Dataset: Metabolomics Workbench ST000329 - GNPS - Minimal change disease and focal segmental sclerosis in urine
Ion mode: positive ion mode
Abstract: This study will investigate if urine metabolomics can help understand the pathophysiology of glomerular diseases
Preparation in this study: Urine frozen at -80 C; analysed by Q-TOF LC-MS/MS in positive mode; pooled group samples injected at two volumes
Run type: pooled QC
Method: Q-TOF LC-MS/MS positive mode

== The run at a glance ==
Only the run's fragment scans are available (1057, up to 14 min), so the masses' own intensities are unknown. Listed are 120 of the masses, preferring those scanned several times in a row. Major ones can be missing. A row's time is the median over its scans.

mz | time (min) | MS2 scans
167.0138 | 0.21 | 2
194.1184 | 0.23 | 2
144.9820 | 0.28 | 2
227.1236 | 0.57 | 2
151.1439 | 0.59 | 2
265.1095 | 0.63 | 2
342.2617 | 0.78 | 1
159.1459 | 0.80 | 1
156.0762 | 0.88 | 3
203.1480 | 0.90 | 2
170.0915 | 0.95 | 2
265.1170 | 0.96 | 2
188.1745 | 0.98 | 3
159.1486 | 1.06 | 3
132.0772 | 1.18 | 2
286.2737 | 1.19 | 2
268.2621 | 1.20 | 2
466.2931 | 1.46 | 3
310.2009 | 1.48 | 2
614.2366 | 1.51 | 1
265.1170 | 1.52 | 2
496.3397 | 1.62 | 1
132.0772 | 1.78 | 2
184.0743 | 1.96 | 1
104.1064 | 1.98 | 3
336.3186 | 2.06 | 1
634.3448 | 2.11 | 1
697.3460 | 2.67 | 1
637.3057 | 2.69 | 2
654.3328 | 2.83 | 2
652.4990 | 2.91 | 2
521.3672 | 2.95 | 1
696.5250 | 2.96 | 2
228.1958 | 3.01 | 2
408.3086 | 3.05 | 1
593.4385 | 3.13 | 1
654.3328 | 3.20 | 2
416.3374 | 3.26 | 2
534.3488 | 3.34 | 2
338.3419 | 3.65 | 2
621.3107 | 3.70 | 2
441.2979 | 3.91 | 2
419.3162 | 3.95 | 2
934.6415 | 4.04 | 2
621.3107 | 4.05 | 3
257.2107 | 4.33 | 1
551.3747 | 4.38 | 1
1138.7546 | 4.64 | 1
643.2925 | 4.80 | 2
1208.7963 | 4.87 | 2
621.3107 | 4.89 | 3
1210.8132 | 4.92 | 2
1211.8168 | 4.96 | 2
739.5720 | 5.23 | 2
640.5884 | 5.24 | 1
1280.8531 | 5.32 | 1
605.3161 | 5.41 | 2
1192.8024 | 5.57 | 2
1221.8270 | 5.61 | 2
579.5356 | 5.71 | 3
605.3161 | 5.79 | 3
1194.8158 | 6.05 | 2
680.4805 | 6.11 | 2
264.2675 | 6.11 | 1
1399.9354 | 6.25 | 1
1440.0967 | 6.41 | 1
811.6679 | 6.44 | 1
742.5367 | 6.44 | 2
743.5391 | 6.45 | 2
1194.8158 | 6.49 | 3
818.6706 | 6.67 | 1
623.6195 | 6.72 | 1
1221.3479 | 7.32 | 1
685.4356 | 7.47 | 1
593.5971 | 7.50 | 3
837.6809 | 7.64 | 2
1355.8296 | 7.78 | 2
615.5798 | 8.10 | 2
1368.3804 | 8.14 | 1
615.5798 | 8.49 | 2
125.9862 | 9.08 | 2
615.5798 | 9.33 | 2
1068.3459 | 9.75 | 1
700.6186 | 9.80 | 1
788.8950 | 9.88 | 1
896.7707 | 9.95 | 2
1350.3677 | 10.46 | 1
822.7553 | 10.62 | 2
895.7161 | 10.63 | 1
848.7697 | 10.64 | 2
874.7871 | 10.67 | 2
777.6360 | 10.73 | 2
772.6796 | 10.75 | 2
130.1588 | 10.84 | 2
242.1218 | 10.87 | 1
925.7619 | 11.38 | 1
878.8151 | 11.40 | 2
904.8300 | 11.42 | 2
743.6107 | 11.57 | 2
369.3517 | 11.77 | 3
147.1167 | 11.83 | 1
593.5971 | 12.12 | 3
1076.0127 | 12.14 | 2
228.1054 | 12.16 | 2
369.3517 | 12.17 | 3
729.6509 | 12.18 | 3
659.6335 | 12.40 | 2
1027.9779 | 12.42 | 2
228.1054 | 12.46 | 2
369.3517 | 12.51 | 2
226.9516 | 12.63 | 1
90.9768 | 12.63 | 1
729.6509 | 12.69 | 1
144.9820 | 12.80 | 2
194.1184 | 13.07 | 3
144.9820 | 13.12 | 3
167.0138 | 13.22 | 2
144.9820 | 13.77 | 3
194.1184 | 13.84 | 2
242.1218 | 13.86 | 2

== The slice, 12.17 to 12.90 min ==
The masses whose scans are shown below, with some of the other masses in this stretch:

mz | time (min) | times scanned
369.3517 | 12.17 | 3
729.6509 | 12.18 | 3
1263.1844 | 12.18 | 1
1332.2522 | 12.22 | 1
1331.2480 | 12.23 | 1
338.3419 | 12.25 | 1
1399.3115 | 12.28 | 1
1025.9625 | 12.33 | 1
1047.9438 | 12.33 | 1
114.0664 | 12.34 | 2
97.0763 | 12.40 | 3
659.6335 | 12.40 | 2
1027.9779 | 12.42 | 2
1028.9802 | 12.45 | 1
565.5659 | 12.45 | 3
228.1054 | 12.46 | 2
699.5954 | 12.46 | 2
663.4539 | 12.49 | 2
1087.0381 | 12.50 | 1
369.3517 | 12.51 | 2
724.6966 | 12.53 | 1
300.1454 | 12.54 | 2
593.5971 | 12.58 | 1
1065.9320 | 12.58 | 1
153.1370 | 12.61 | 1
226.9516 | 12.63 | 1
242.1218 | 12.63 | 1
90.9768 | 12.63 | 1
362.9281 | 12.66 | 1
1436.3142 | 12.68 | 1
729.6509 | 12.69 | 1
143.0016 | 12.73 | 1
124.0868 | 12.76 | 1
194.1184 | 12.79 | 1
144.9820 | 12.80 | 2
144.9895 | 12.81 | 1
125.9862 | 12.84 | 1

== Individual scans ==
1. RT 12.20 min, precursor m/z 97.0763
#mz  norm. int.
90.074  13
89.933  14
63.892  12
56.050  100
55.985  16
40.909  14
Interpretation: Ion formula probably C5H9N2+.
Peak assignments: m/z 56.050 C3H6N+ loss of C2H3N

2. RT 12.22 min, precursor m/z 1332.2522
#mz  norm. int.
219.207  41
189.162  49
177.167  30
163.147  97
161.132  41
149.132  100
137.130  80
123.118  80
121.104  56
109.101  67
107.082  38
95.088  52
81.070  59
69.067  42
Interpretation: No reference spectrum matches. No confident formula. Low-mass fragments fit 161.132 C12H17+, 149.132 C11H17+, 109.101 C8H13+, 81.070 C6H9+.

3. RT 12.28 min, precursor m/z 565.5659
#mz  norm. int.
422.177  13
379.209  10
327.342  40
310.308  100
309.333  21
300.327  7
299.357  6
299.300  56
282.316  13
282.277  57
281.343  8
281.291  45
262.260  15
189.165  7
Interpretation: Ion formula C36H73N2O2+; adduct and structure open. This scan alone may not settle the call. Some main peaks are unassigned, so the spectrum may be mixed.

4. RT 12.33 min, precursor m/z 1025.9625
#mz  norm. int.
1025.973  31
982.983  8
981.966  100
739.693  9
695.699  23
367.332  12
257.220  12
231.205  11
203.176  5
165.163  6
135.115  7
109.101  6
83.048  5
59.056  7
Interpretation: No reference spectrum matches. No confident formula. Neutral losses: CO2 to 981.966. Low-mass fragments fit 109.101 C8H13+.

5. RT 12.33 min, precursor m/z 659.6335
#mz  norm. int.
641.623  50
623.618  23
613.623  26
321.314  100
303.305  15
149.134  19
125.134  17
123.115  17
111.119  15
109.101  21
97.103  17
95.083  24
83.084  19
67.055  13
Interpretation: Ion C44H83O3+, likely [M+H]+ of C44H82O3; structure open. This scan alone may not settle the call.
Peak assignments: m/z 67.055 C5H7+ | m/z 83.084 C6H11+ | m/z 109.101 C8H13+ | m/z 303.305 C22H39+ | m/z 321.314 C22H41O+ | m/z 613.623 C43H81O+ loss of CH2O2 | m/z 641.623 C44H81O2+ loss of H2O
Structure candidates for C44H82O3 [M+H]+, most likely first: 0.23 [(Z)-docos-13-enoyl] (Z)-docos-13-enoate, CCCCCCCCC=CCCCCCCCCCCCC(=O)OC(=O)CCCCCCCCCCCC=CCCCCCCCC | 0.77 none of these

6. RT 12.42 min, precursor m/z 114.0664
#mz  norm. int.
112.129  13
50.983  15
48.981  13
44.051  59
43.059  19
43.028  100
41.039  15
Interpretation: Ion formula probably C4H8N3O+. This spectrum alone may not be enough to confirm it.

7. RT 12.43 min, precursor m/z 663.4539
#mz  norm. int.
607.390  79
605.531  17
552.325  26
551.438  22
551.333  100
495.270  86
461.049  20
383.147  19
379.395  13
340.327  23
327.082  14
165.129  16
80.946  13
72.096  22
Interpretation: Ion C42H64O4P+, likely [M+H]+ of C42H63O4P; structure open.

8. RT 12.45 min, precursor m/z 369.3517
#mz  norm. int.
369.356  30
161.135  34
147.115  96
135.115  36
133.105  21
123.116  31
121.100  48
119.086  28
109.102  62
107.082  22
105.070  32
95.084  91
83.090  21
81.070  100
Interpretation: Ion formula C27H45+; adduct and structure open. Class: Steroids and steroid derivatives.
Peak assignments: m/z 81.070 C6H9+ | m/z 95.084 C7H11+ | m/z 105.070 C8H9+ | m/z 109.102 C8H13+ | m/z 119.086 C9H11+ | m/z 121.100 C9H13+ | m/z 123.116 C9H15+ | m/z 147.115 C11H15+

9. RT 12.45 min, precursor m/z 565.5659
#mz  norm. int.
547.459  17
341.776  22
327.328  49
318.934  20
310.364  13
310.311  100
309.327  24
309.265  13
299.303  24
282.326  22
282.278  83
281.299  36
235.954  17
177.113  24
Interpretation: Ion formula probably C36H73N2O2+.
Peak assignments: m/z 282.278 C18H36NO+ | m/z 299.303 C18H39N2O+ | m/z 309.327 C20H41N2+ | m/z 310.311 C20H40NO+
Structure candidates for C36H72N2O2 [M+H]+, most likely first: 0.31 N-[2-(hexadecanoylamino)ethyl]octadecanamide, CCCCCCCCCCCCCCCCCC(=O)NCCNC(=O)CCCCCCCCCCCCCCC | 0.03 N-[4-(hexadecanoylamino)butyl]hexadecanamide, CCCCCCCCCCCCCCCC(=O)NCCCCNC(=O)CCCCCCCCCCCCCCC | 0.66 none of these

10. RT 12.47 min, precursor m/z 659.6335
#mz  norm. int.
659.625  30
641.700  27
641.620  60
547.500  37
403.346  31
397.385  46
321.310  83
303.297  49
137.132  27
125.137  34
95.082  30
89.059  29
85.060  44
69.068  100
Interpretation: Ion formula probably C44H83O3+. This scan alone may not settle the call. Some main peaks are unassigned, so the spectrum may be mixed.

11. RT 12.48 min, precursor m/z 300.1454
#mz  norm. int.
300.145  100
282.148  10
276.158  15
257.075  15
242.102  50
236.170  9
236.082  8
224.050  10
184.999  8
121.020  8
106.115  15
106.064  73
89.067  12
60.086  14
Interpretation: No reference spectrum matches. Candidate ion formulas, none certain: C14H23ClN3O2+, score 0.13. Low-mass fragments fit 106.064 C7H8N+.

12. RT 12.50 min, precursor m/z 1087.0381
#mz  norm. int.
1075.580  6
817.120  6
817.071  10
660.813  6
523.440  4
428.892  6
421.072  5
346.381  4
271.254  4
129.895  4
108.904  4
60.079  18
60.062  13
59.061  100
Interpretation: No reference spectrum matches. No confident formula. Low-mass fragments fit 60.079 C3H10N+, 59.061 C2H7N2+.

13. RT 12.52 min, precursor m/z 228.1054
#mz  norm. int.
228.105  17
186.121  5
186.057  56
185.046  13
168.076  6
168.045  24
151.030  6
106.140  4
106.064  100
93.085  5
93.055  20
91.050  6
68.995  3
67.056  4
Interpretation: Ion formula probably C11H18NO2S+. This spectrum alone may not be enough to confirm it.
Peak assignments: m/z 106.064 C7H8N+ | m/z 186.057 C8H12NO2S+ loss of C3H6 | m/z 228.105 C11H18NO2S+ precursor

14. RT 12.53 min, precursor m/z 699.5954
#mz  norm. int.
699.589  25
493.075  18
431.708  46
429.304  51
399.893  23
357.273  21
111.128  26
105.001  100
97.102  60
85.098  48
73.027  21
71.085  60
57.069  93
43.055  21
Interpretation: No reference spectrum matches. No confident formula. Low-mass fragments fit 97.102 C7H13+, 73.027 C3H5O2+, 71.085 C5H11+, 57.069 C4H9+, 43.055 C3H7+.

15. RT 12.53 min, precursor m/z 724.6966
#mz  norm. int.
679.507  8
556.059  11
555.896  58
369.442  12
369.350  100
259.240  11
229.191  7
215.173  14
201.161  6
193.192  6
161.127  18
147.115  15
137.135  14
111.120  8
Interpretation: Level 3: CE 22:1 | C49H86O2 | [M+NH4]+.
Peak assignments: m/z 147.115 C11H15+ | m/z 259.240 C19H31+ | m/z 369.350 C27H45+

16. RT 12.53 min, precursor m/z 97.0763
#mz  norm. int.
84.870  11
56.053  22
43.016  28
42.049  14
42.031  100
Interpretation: Ion formula C5H9N2+; adduct and structure open. This scan alone may not settle the call. Some main peaks are unassigned, so the spectrum may be mixed.

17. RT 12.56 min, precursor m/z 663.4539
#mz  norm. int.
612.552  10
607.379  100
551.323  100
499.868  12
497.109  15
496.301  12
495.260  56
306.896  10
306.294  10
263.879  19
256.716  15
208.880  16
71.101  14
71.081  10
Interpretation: [M+H]+ of C42H63O4P; probably Tris(2,4-di-tert-butylphenyl)phosphate, CC(C)(C)c1ccc(OP(=O)(Oc2ccc(C(C)(C)C)cc2C(C)(C)C)Oc2ccc(C(C)(C)C)cc2C(C)(C)C)c(C(C)(C)C)c1 or a near isomer. Some main peaks are unassigned, so the spectrum may be mixed.

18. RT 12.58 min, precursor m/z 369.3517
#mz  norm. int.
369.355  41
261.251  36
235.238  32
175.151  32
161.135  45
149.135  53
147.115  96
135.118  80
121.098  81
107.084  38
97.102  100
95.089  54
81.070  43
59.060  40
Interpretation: [M+H-H2O]+ of C27H46O; a weak lead is Cholesterol, CC(C)CCCC(C)C1CCC2C3CC=C4CC(O)CCC4(C)C3CCC12C or something close to it. Some main peaks are unassigned, so the spectrum may be mixed.

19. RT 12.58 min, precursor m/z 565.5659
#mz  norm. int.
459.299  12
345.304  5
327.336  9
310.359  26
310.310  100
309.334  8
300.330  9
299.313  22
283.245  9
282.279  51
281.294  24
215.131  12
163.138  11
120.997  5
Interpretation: Ion formula probably C36H73N2O2+.
Peak assignments: m/z 281.294 C18H37N2+ | m/z 282.279 C18H36NO+ | m/z 310.310 C20H40NO+ | m/z 327.336 C20H43N2O+
Structure candidates for C36H72N2O2 [M+H]+, most likely first: 0.31 N-[2-(hexadecanoylamino)ethyl]octadecanamide, CCCCCCCCCCCCCCCCCC(=O)NCCNC(=O)CCCCCCCCCCCCCCC | 0.17 N-[4-(hexadecanoylamino)butyl]hexadecanamide, CCCCCCCCCCCCCCCC(=O)NCCCCNC(=O)CCCCCCCCCCCCCCC | 0.52 none of these

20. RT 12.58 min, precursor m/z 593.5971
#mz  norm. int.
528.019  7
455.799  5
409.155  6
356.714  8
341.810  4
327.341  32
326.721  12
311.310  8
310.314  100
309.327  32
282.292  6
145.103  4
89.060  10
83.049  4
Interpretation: Ion formula probably C38H77N2O2+. This scan alone may not settle the call. Some main peaks are unassigned, so the spectrum may be mixed.

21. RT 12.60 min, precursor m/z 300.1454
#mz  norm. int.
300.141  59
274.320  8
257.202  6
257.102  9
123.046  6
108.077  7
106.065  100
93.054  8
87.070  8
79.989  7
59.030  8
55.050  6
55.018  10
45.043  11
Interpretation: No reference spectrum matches. Candidate ion formulas, none certain: C14H23ClN3O2+, score 0.22. Low-mass fragments fit 106.065 C7H8N+, 93.054 C3H9O3+, 55.018 C3H3O+.

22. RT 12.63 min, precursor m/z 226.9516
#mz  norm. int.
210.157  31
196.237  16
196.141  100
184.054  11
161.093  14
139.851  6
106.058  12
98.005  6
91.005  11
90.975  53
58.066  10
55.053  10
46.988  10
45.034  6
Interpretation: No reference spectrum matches. No confident formula.

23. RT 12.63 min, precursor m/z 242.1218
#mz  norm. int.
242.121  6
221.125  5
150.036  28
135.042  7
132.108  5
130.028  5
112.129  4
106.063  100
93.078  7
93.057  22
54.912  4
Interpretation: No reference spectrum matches. Candidate ion formulas, none certain: C8H20NO7+, score 0.10.

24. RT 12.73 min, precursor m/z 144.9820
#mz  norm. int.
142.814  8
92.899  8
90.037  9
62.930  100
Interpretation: Ion formula probably C2H7ClO3P+. Some main peaks are unassigned, so the spectrum may be mixed.

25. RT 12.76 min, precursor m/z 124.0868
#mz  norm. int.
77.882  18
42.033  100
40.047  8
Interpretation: Ion C6H10N3+, likely [M+H]+ of C6H9N3; structure open.
Peak assignments: m/z 42.033 C2H4N+ loss of C4H6N2
Structure candidates for C6H9N3 [M+H]+, most likely first: 0.34 benzene-1,3,5-triamine, Nc1cc(N)cc(N)c1 | 0.06 3,3'-Iminobispropanenitrile, N#CCCNCCC#N | 0.04 benzene-1,2,4-triamine, Nc1ccc(N)c(N)c1 | 0.03 2-amino-4,6-dimethylpyrimidine, Cc1cc(C)nc(N)n1 | 0.53 none of these

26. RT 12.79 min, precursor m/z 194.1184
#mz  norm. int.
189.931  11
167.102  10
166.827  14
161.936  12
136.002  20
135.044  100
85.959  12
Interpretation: Ion formula probably C11H16NO2+.
Peak assignments: m/z 135.044 C8H7O2+ loss of C3H9N

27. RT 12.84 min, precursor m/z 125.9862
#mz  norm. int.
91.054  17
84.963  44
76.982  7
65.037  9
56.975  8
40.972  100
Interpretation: Likely inorganic or metal-containing ion. This scan alone may not settle the call.

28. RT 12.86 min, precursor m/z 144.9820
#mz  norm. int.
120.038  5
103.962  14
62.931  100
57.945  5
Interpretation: Ion formula probably C2H7ClO3P+. Some main peaks are unassigned, so the spectrum may be mixed.

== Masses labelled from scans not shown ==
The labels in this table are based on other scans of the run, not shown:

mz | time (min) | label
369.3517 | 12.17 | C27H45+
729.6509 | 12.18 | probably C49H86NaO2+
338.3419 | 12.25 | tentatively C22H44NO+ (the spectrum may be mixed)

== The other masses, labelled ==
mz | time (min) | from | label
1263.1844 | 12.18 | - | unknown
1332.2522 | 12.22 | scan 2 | unknown
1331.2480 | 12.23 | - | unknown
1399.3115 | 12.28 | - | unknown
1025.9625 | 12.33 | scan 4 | unknown
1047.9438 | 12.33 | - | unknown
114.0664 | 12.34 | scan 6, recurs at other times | tentatively C4H8N3O+ (perhaps background, or a peak's tail)
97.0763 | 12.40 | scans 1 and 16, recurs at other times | tentatively C5H9N2+ (perhaps background, or a peak's tail)
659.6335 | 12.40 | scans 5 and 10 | probably C44H82O3 [M+H]+
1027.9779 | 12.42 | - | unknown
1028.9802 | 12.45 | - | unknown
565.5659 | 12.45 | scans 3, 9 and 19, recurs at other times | probably C36H73N2O2+ (the spectrum may be mixed) (perhaps background, or a peak's tail)
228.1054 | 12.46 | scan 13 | tentatively C11H18NO2S+
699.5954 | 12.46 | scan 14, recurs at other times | unknown (perhaps background, or a peak's tail)
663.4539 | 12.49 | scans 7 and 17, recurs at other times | likely Tris(2,4-di-tert-butylphenyl)phosphate or an isomer, C42H63O4P [M+H]+ (the spectrum may be mixed), usually a lab contaminant (perhaps background, or a peak's tail)
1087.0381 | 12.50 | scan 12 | unknown
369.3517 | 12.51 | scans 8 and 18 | tentatively Cholesterol or an isomer, C27H46O [M+H-H2O]+ (the spectrum may be mixed)
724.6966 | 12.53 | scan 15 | CE 22:1, C49H86O2 [M+NH4]+
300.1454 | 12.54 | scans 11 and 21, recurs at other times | unknown (perhaps background, or a peak's tail)
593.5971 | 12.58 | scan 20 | tentatively C38H77N2O2+ (the spectrum may be mixed)
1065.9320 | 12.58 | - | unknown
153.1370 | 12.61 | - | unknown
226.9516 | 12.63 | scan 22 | unknown
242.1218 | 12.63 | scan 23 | unknown
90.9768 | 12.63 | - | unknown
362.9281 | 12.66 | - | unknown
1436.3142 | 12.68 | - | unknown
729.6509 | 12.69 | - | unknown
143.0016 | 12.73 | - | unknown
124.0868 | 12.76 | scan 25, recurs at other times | probably C6H9N3 [M+H]+ (perhaps background, or a peak's tail)
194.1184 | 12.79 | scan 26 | tentatively C11H16NO2+
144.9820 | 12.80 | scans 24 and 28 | tentatively C2H7ClO3P+ (the spectrum may be mixed)
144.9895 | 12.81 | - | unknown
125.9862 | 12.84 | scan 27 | probably an inorganic or metal-containing ion